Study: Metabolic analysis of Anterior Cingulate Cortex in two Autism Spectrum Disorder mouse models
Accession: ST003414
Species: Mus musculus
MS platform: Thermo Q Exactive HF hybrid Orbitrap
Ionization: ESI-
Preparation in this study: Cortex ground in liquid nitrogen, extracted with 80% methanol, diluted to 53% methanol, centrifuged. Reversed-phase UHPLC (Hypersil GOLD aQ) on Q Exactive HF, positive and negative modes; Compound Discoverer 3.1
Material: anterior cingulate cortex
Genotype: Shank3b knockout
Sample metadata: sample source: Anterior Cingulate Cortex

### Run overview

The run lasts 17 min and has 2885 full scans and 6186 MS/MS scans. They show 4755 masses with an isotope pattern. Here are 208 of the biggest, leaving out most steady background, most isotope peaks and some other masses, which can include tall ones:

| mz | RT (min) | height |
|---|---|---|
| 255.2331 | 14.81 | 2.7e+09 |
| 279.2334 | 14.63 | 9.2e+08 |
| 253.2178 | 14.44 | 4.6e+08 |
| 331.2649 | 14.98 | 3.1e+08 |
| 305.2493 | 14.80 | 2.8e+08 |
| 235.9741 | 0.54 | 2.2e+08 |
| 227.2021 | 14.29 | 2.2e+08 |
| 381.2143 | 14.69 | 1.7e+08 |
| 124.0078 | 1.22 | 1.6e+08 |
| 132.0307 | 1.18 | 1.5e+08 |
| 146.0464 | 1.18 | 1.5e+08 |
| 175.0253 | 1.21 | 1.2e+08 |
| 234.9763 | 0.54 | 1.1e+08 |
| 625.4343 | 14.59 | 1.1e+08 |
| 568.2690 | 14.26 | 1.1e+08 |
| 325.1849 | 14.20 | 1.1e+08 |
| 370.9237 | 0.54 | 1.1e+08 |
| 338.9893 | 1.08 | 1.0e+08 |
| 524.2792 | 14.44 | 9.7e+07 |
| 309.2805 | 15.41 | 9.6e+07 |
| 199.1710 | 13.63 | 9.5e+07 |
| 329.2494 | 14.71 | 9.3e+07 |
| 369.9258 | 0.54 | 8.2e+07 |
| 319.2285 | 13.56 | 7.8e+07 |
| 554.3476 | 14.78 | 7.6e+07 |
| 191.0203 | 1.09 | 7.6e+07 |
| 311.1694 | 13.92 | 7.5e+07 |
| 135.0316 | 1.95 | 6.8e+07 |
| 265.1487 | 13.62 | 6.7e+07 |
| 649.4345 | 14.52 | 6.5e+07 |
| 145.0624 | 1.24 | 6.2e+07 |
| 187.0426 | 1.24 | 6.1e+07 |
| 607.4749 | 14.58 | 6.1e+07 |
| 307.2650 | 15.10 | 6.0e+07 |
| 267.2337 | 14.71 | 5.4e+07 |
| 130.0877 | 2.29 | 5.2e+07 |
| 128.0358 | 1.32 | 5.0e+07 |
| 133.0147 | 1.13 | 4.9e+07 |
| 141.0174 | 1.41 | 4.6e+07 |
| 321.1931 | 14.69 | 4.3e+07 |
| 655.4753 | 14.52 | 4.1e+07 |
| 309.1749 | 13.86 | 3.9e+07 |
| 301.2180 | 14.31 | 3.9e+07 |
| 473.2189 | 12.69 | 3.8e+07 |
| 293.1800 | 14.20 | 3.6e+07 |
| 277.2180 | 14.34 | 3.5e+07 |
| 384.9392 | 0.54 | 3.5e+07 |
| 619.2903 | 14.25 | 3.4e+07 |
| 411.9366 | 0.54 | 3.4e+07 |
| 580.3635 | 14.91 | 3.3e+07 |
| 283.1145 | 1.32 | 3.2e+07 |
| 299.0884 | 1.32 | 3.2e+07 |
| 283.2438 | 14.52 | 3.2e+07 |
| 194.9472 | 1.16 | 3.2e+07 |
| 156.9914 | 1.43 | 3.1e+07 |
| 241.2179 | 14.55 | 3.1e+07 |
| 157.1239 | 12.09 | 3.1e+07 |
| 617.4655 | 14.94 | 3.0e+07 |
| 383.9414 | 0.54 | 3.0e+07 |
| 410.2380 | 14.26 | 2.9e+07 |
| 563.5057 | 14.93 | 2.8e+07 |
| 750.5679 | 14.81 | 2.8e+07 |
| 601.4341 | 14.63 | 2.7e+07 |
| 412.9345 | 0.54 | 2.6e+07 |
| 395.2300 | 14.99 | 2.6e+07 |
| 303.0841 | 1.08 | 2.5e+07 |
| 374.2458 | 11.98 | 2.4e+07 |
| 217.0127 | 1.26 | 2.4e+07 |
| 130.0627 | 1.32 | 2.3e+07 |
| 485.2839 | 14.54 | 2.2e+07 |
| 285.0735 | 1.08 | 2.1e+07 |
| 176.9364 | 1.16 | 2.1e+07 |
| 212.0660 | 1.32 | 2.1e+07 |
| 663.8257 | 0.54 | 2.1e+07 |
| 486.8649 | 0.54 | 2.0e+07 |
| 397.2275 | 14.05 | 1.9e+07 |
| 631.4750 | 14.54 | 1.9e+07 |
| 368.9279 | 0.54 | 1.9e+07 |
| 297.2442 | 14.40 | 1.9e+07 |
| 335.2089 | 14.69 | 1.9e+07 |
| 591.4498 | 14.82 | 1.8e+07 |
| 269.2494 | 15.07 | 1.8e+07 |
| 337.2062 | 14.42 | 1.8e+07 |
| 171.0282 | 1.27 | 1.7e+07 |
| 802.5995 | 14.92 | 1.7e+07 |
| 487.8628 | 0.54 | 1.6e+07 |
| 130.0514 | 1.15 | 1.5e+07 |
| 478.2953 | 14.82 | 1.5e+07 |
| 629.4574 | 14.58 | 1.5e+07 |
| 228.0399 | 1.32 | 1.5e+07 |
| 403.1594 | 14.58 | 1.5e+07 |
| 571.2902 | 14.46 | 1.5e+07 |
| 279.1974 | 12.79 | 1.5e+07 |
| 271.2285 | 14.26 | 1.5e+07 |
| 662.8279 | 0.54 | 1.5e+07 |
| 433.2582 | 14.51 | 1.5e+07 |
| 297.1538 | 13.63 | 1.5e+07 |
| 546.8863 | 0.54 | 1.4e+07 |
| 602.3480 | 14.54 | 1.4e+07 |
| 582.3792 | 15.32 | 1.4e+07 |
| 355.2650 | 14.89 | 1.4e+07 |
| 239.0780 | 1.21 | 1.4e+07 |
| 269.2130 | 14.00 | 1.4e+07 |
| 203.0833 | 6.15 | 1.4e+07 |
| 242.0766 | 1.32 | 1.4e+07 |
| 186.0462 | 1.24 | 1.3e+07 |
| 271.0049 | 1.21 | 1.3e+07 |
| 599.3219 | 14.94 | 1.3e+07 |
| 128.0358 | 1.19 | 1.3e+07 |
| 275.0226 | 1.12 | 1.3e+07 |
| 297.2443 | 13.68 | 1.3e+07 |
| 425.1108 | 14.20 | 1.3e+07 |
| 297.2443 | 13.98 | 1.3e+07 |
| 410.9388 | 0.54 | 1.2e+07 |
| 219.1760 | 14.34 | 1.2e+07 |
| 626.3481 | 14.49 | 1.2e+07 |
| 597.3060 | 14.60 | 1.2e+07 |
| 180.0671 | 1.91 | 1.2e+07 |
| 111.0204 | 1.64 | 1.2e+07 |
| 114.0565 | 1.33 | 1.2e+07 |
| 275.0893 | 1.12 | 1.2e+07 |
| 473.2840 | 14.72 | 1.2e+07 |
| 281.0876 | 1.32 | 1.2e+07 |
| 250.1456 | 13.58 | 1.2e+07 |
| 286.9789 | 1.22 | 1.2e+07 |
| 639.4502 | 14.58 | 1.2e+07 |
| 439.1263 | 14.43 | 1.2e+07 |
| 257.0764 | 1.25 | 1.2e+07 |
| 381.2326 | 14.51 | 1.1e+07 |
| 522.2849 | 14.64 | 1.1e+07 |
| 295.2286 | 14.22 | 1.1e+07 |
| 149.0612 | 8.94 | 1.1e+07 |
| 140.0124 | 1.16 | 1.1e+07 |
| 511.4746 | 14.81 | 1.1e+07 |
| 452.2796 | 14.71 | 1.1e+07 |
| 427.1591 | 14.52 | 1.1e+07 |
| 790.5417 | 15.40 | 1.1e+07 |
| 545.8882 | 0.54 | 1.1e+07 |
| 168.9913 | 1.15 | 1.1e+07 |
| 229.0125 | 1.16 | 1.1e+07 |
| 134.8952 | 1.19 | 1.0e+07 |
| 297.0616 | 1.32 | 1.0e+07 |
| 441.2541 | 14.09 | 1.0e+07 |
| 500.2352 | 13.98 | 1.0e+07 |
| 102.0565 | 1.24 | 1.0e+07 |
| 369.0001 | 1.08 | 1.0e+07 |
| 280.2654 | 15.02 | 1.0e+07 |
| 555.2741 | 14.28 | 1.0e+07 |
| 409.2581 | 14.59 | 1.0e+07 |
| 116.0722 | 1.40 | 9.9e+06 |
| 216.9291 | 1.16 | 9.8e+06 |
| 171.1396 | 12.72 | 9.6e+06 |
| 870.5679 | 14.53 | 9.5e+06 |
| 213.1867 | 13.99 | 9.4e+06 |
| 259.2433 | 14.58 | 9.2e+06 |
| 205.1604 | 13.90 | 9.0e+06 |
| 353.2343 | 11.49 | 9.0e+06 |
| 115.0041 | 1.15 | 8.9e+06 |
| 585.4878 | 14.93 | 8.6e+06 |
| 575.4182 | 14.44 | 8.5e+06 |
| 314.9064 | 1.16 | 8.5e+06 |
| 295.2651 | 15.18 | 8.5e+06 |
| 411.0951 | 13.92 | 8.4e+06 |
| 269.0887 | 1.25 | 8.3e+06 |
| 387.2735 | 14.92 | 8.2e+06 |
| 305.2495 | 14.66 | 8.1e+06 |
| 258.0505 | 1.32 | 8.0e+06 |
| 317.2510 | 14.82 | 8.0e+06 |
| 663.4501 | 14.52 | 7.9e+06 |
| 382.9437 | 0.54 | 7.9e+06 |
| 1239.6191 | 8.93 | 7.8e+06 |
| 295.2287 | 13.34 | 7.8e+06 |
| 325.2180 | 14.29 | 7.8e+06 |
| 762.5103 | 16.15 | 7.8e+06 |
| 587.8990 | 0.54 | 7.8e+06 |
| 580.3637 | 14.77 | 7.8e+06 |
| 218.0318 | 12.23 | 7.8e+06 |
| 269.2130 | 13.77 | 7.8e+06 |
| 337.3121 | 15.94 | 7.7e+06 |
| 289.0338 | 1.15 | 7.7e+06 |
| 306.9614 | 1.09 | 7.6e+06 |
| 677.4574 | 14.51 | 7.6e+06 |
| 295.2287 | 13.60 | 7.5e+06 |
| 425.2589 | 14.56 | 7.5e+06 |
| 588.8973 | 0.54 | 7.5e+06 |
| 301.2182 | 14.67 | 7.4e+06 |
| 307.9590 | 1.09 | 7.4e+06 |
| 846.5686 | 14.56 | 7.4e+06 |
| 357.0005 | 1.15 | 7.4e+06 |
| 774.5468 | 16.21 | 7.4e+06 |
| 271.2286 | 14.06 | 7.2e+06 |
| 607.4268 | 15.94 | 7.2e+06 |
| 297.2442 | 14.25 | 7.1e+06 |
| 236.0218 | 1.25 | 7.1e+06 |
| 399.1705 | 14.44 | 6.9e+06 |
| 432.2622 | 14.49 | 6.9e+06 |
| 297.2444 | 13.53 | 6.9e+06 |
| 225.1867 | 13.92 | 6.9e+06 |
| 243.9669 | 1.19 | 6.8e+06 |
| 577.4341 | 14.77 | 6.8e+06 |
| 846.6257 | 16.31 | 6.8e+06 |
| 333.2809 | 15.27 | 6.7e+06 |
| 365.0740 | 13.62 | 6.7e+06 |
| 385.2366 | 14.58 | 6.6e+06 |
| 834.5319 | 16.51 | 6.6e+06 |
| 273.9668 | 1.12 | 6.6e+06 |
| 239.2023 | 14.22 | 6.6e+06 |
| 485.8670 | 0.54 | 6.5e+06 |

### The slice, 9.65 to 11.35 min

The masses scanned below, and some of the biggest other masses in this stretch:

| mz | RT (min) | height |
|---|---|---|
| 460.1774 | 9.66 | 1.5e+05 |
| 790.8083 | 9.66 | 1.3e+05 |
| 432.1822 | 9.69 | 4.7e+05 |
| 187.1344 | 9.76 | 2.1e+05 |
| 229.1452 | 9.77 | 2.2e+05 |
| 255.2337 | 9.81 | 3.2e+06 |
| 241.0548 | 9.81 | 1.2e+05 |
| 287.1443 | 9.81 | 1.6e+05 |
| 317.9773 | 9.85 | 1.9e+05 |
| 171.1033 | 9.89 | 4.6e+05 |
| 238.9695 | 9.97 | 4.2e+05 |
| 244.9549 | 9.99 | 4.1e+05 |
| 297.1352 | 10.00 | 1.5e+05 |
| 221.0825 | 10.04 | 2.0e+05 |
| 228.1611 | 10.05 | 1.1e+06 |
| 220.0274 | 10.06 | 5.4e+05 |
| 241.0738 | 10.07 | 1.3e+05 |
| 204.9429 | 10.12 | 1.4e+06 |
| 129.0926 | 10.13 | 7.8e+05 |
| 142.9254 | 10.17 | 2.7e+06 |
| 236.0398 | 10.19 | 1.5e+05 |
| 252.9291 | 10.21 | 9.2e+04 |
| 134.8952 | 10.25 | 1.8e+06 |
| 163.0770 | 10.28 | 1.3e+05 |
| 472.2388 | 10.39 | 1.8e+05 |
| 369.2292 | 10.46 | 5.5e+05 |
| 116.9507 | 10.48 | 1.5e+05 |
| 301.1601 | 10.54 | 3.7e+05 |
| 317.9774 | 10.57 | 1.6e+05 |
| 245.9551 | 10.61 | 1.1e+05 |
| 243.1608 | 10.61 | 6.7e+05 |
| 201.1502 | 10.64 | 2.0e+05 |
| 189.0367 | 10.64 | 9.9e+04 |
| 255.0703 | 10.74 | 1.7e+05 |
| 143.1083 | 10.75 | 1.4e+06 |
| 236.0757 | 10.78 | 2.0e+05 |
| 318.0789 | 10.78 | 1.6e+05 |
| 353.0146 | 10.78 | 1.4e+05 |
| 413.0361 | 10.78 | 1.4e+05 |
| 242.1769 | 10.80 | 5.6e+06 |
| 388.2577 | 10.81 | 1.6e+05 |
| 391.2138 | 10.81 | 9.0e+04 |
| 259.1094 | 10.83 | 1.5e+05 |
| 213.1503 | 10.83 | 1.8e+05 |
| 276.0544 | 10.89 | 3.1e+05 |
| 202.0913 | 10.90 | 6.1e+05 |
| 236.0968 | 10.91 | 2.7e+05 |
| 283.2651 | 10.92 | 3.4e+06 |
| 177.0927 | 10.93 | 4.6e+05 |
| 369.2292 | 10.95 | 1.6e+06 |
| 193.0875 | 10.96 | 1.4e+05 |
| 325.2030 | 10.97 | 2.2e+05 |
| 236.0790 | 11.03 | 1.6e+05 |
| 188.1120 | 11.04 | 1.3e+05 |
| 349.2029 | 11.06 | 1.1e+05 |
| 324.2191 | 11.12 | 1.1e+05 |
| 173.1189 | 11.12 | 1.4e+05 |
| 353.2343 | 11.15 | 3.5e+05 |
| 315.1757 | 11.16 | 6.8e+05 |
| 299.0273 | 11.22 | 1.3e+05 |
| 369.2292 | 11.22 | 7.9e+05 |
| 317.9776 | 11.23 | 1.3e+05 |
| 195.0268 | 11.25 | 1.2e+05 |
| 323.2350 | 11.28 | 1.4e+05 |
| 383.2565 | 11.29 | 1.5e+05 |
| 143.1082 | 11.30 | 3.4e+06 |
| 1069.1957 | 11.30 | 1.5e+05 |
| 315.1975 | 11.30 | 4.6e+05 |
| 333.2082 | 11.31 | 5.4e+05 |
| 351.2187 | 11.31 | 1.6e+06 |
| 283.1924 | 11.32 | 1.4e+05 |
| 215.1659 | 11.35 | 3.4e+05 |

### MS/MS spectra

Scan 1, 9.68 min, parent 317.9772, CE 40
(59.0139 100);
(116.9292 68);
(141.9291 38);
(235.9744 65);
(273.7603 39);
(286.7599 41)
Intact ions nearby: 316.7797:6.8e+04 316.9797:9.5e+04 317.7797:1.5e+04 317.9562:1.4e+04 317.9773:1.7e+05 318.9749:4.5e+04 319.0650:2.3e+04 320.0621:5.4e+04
Likely salt cluster ion: C6H11NO8PNaK-. (p = 0.83)

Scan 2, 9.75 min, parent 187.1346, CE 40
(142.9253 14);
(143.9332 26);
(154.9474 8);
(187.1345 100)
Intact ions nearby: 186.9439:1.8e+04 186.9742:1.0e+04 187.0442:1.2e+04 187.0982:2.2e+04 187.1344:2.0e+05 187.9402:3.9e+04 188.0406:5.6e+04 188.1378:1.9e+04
Ion formula probably C10H19O3-. A better scan would help confirm this.

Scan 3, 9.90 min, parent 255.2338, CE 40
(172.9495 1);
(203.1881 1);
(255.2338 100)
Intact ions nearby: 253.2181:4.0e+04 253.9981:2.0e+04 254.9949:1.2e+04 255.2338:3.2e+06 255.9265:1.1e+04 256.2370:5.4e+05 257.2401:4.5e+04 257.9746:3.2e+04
The ion is C16H31O2-. A better scan would help confirm this.

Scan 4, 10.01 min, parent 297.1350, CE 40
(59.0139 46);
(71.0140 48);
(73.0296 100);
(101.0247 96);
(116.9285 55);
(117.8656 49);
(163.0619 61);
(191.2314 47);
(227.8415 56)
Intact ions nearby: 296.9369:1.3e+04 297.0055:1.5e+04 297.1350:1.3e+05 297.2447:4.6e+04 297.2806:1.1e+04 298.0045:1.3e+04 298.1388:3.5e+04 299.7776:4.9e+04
The ion is C15H21O6-. (p = 0.96).
Peak formulas, by exact mass: m/z 59.0139 C2H3O2-; m/z 71.0140 C3H3O2-; m/z 73.0296 C3H5O2-; m/z 101.0247 C4H5O3-; m/z 163.0619 C6H11O5-

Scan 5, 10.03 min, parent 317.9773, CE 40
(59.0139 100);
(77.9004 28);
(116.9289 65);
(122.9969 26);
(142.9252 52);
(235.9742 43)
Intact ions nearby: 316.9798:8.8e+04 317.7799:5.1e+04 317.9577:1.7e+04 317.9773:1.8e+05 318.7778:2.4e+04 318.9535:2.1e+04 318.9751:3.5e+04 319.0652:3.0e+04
Reads as inorganic or metal-containing ion. (p = 0.80)

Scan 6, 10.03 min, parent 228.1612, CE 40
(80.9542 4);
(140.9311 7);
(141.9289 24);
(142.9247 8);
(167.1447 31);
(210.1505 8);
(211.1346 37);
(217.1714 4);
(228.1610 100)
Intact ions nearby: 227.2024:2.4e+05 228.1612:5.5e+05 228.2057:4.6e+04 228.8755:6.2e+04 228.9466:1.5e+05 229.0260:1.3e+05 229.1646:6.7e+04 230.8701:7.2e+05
Ion C12H22NO3-, likely [M-H]- of C12H23NO3; structure open. (p = 0.99).
Peak formulas, by exact mass: m/z 167.1447 C11H19O- loss of CH3NO2; m/z 210.1505 C12H20NO2- loss of H2O; m/z 211.1346 C12H19O3- loss of NH3; m/z 228.1610 precursor
Possible structures for C12H23NO3 [M-H]- (probability): 12-amino-12-oxododecanoic acid, NC(=O)CCCCCCCCCCC(=O)O (in silico): 0.20; other: 0.80

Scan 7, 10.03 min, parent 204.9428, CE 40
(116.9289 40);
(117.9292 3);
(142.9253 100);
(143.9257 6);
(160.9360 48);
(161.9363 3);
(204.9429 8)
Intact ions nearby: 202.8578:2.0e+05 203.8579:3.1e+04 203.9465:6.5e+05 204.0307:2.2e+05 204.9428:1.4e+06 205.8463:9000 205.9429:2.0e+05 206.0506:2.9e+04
Reads as inorganic or metal-containing ion. (p = 0.80)

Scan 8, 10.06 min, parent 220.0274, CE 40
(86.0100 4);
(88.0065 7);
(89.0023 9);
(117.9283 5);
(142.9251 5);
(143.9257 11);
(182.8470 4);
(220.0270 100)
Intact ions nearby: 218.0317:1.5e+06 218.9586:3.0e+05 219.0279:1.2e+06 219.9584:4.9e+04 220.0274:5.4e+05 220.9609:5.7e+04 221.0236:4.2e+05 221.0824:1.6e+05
Reads as inorganic or metal-containing ion. A better scan would help confirm this. (p = 0.78)

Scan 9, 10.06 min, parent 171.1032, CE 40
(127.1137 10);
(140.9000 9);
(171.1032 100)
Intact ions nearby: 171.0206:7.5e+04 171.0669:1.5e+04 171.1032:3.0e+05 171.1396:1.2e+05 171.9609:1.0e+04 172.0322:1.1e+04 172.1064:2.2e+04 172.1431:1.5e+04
Ion formula probably C9H15O3-. (p = 0.64).
Peak formulas, by exact mass: m/z 127.1137 C8H15O- loss of CO2; m/z 171.1032 precursor

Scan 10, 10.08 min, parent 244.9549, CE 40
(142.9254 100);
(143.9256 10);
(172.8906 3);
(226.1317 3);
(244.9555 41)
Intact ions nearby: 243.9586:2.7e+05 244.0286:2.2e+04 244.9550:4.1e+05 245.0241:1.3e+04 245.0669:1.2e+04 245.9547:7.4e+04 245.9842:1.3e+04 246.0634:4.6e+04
Reads as inorganic or metal-containing ion. (p = 0.65)

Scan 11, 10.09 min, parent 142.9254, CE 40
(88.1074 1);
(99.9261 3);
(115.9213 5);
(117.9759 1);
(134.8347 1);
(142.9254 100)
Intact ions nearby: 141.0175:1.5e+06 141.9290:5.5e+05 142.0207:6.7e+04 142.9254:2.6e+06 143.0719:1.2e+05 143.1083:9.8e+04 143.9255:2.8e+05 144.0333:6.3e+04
Reads as inorganic or metal-containing ion. (p = 0.80)

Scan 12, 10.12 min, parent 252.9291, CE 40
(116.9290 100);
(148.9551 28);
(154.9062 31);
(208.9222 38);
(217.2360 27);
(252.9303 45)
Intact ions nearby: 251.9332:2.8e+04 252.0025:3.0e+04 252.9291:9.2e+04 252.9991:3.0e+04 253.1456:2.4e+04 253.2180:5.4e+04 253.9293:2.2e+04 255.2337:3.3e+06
Reads as inorganic or metal-containing ion. (p = 0.65) The spectrum may be mixed.

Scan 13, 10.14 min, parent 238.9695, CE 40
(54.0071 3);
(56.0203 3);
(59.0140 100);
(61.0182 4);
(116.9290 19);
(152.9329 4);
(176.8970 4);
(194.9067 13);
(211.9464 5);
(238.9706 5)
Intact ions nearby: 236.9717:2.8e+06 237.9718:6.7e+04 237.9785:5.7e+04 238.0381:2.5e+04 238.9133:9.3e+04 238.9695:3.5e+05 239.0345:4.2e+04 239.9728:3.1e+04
Ranked ion formulas (unconfirmed): C6H7O6S2-, score 0.44.

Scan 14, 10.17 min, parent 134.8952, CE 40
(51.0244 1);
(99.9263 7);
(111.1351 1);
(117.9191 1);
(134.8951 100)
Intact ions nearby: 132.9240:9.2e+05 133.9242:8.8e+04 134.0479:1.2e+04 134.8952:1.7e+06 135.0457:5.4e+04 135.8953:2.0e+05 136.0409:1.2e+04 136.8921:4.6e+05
Reads as inorganic or metal-containing ion. (p = 0.65)

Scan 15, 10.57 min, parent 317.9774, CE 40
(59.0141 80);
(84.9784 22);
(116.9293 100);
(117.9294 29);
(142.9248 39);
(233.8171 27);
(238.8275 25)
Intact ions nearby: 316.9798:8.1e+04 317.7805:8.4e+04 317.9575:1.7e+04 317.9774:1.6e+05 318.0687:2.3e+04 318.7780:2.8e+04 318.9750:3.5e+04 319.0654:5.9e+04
Reads as inorganic or metal-containing ion. (p = 0.80)

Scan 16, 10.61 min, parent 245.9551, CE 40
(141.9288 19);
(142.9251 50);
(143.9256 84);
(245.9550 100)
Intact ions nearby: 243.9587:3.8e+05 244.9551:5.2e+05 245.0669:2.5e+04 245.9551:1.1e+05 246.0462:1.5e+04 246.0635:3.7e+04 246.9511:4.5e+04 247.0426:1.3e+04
Reads as inorganic or metal-containing ion. (p = 0.80)

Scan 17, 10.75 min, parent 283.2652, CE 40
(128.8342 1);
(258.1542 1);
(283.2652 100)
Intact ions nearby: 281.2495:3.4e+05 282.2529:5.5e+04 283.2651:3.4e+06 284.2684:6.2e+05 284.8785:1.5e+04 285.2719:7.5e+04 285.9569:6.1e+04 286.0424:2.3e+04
Ion formula probably C18H35O2-. A better scan would help confirm this.

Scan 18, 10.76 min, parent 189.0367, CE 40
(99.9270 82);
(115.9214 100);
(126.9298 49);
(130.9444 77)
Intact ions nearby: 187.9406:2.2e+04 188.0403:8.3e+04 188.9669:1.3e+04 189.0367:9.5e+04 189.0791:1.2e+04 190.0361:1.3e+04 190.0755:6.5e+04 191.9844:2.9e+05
Reads as inorganic or metal-containing ion. (p = 0.65)

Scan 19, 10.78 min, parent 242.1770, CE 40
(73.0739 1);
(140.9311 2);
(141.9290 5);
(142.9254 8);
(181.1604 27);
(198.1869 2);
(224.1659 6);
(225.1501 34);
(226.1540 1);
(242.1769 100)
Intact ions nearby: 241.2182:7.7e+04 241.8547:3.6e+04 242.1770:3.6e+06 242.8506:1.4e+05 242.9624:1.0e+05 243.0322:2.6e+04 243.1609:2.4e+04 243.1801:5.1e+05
Ion C13H24NO3-, likely [M-H]- of C13H25NO3; structure open. (p = 0.97). Class: Fatty Acyls.
Peak formulas, by exact mass: m/z 181.1604 C12H21O- loss of CH3NO2; m/z 198.1869 C12H24NO- loss of CO2; m/z 224.1659 C13H22NO2- loss of H2O; m/z 225.1501 C13H21O3- loss of NH3; m/z 242.1769 precursor
Possible structures for C13H25NO3 [M-H]- (probability): 13-amino-13-oxotridecanoic acid, NC(=O)CCCCCCCCCCCC(=O)O (in silico): 0.17; other: 0.83

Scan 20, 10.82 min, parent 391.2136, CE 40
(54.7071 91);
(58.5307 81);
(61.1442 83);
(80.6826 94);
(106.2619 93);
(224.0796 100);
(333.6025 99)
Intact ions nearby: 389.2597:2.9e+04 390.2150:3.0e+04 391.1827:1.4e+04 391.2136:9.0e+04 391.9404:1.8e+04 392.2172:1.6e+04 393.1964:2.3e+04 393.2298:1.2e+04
Ion formula probably C22H31O6-. A better scan would help confirm this. Much of the strong signal is not assigned to this ion.

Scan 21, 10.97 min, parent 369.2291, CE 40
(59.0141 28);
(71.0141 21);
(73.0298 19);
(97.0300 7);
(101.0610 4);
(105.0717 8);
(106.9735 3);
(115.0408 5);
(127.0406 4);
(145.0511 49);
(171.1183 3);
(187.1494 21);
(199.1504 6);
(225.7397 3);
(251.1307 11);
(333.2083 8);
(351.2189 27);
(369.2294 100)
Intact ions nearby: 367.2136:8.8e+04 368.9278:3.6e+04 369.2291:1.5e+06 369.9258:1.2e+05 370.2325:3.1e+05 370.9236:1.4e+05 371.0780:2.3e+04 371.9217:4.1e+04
Ion C20H33O6-, likely [M-H]- of C20H34O6; structure open. (p = 0.99). Class: Fatty Acyls.
Peak formulas, by exact mass: m/z 59.0141 C2H3O2-; m/z 71.0141 C3H3O2-; m/z 73.0298 C3H5O2-; m/z 97.0300 C5H5O2-; m/z 101.0610 C5H9O2-; m/z 105.0717 C8H9-; m/z 115.0408 C5H7O3-; m/z 127.0406 C6H7O3-; m/z 145.0511 C6H9O4-; m/z 171.1183 C13H15-; m/z 187.1494 C14H19-; m/z 199.1504 C15H19-; m/z 251.1307 C14H19O4-; m/z 333.2083 C20H29O4- loss of 2 H2O; m/z 351.2189 C20H31O5- loss of H2O; m/z 369.2294 precursor

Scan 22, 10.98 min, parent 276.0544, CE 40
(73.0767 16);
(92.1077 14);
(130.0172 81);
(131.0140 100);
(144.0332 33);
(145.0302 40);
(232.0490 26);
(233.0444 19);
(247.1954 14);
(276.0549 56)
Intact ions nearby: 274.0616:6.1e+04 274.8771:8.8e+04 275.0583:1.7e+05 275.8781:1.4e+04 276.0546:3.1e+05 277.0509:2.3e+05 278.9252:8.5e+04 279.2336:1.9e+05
Ranked ion formulas (unconfirmed): C13H11ClN3O2-, score 0.11.

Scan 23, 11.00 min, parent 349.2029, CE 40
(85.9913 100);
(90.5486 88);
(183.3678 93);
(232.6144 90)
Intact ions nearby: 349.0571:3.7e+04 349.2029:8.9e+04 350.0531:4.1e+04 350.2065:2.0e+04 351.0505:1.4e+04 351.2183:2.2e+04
Ion formula probably C20H29O5-. A better scan would help confirm this. Much of the strong signal is not assigned to this ion.

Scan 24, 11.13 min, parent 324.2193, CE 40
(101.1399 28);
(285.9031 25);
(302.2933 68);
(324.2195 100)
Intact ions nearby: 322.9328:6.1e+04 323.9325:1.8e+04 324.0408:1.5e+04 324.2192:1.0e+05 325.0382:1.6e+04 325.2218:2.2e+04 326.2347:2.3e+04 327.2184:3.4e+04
Ion formula probably C18H30NO4-. Much of the strong signal is not assigned to this ion.

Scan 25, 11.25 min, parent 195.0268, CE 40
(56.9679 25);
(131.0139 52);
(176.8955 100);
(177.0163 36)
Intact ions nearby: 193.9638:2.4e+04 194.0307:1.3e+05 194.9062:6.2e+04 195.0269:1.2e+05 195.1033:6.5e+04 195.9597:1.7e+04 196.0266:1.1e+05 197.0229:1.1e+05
Reads as inorganic or metal-containing ion. A better scan would help confirm this. (p = 0.78) The spectrum may be mixed.

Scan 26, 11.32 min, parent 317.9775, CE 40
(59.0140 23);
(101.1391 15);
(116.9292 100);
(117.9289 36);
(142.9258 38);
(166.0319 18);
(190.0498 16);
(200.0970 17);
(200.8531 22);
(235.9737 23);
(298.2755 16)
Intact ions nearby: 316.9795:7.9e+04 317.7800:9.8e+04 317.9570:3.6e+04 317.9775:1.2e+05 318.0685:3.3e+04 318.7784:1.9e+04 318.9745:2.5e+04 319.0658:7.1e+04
Reads as inorganic or metal-containing ion. (p = 0.80) The spectrum may be mixed.

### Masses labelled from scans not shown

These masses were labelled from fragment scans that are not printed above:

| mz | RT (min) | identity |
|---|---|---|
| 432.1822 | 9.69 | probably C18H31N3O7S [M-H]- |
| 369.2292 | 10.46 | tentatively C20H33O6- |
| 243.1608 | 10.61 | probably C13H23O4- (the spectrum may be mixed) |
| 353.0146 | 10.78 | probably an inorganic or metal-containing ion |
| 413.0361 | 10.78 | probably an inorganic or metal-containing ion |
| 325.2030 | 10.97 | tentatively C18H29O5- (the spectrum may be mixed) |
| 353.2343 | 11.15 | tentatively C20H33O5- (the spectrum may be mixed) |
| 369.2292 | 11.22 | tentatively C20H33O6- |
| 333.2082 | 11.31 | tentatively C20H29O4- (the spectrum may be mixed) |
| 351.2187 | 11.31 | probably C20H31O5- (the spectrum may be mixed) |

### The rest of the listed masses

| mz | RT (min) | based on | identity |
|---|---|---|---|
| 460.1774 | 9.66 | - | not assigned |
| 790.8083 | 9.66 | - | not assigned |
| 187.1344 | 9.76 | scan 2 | tentatively C10H19O3- |
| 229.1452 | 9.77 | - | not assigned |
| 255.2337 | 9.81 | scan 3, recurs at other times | probably C16H31O2- (perhaps background, or a peak's tail) |
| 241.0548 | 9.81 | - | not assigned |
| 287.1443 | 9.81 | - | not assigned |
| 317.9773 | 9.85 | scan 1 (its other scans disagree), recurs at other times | probably a salt cluster ion (perhaps background, or a peak's tail) |
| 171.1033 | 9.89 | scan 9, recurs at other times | tentatively C9H15O3- (perhaps background, or a peak's tail) |
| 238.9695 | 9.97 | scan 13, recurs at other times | not assigned (perhaps background, or a peak's tail) |
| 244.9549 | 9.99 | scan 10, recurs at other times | probably an inorganic or metal-containing ion (perhaps background, or a peak's tail) |
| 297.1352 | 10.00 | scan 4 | C15H21O6- |
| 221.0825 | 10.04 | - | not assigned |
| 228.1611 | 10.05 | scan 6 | probably C12H23NO3 [M-H]- |
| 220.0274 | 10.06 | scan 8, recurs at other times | probably an inorganic or metal-containing ion (perhaps background, or a peak's tail) |
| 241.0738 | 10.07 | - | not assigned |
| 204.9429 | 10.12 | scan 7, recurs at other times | probably an inorganic or metal-containing ion (perhaps background, or a peak's tail) |
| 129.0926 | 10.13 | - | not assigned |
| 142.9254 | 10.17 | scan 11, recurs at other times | probably an inorganic or metal-containing ion (perhaps background, or a peak's tail) |
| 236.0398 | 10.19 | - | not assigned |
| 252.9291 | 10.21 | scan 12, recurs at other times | probably an inorganic or metal-containing ion (perhaps background, or a peak's tail) |
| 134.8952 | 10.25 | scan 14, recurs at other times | probably an inorganic or metal-containing ion (perhaps background, or a peak's tail) |
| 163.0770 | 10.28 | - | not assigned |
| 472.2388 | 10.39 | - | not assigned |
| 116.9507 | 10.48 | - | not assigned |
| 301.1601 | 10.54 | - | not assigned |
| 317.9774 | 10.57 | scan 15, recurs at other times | probably an inorganic or metal-containing ion (perhaps background, or a peak's tail) |
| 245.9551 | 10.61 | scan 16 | probably an inorganic or metal-containing ion |
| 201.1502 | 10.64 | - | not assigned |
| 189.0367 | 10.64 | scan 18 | probably an inorganic or metal-containing ion |
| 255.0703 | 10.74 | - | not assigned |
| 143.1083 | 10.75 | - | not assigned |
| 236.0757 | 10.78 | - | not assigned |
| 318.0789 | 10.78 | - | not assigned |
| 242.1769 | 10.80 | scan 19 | probably C13H25NO3 [M-H]- |
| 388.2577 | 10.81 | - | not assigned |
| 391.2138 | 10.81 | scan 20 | tentatively C22H31O6- (the spectrum may be mixed) |
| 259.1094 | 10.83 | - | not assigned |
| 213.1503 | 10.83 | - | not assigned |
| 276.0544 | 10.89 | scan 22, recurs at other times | not assigned (perhaps background, or a peak's tail) |
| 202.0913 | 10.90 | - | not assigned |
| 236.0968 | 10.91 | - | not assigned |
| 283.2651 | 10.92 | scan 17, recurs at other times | tentatively C18H35O2- (perhaps background, or a peak's tail) |
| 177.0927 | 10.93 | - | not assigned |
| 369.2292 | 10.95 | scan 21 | probably C20H34O6 [M-H]- |
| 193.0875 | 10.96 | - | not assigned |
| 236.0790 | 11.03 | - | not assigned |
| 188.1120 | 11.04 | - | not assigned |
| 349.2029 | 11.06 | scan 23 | tentatively C20H29O5- (the spectrum may be mixed) |
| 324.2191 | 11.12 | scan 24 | tentatively C18H30NO4- (the spectrum may be mixed) |
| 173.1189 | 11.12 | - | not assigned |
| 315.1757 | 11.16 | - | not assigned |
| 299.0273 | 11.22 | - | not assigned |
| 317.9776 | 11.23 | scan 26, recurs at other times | probably an inorganic or metal-containing ion (perhaps background, or a peak's tail) |
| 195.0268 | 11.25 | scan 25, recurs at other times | probably an inorganic or metal-containing ion (perhaps background, or a peak's tail) |
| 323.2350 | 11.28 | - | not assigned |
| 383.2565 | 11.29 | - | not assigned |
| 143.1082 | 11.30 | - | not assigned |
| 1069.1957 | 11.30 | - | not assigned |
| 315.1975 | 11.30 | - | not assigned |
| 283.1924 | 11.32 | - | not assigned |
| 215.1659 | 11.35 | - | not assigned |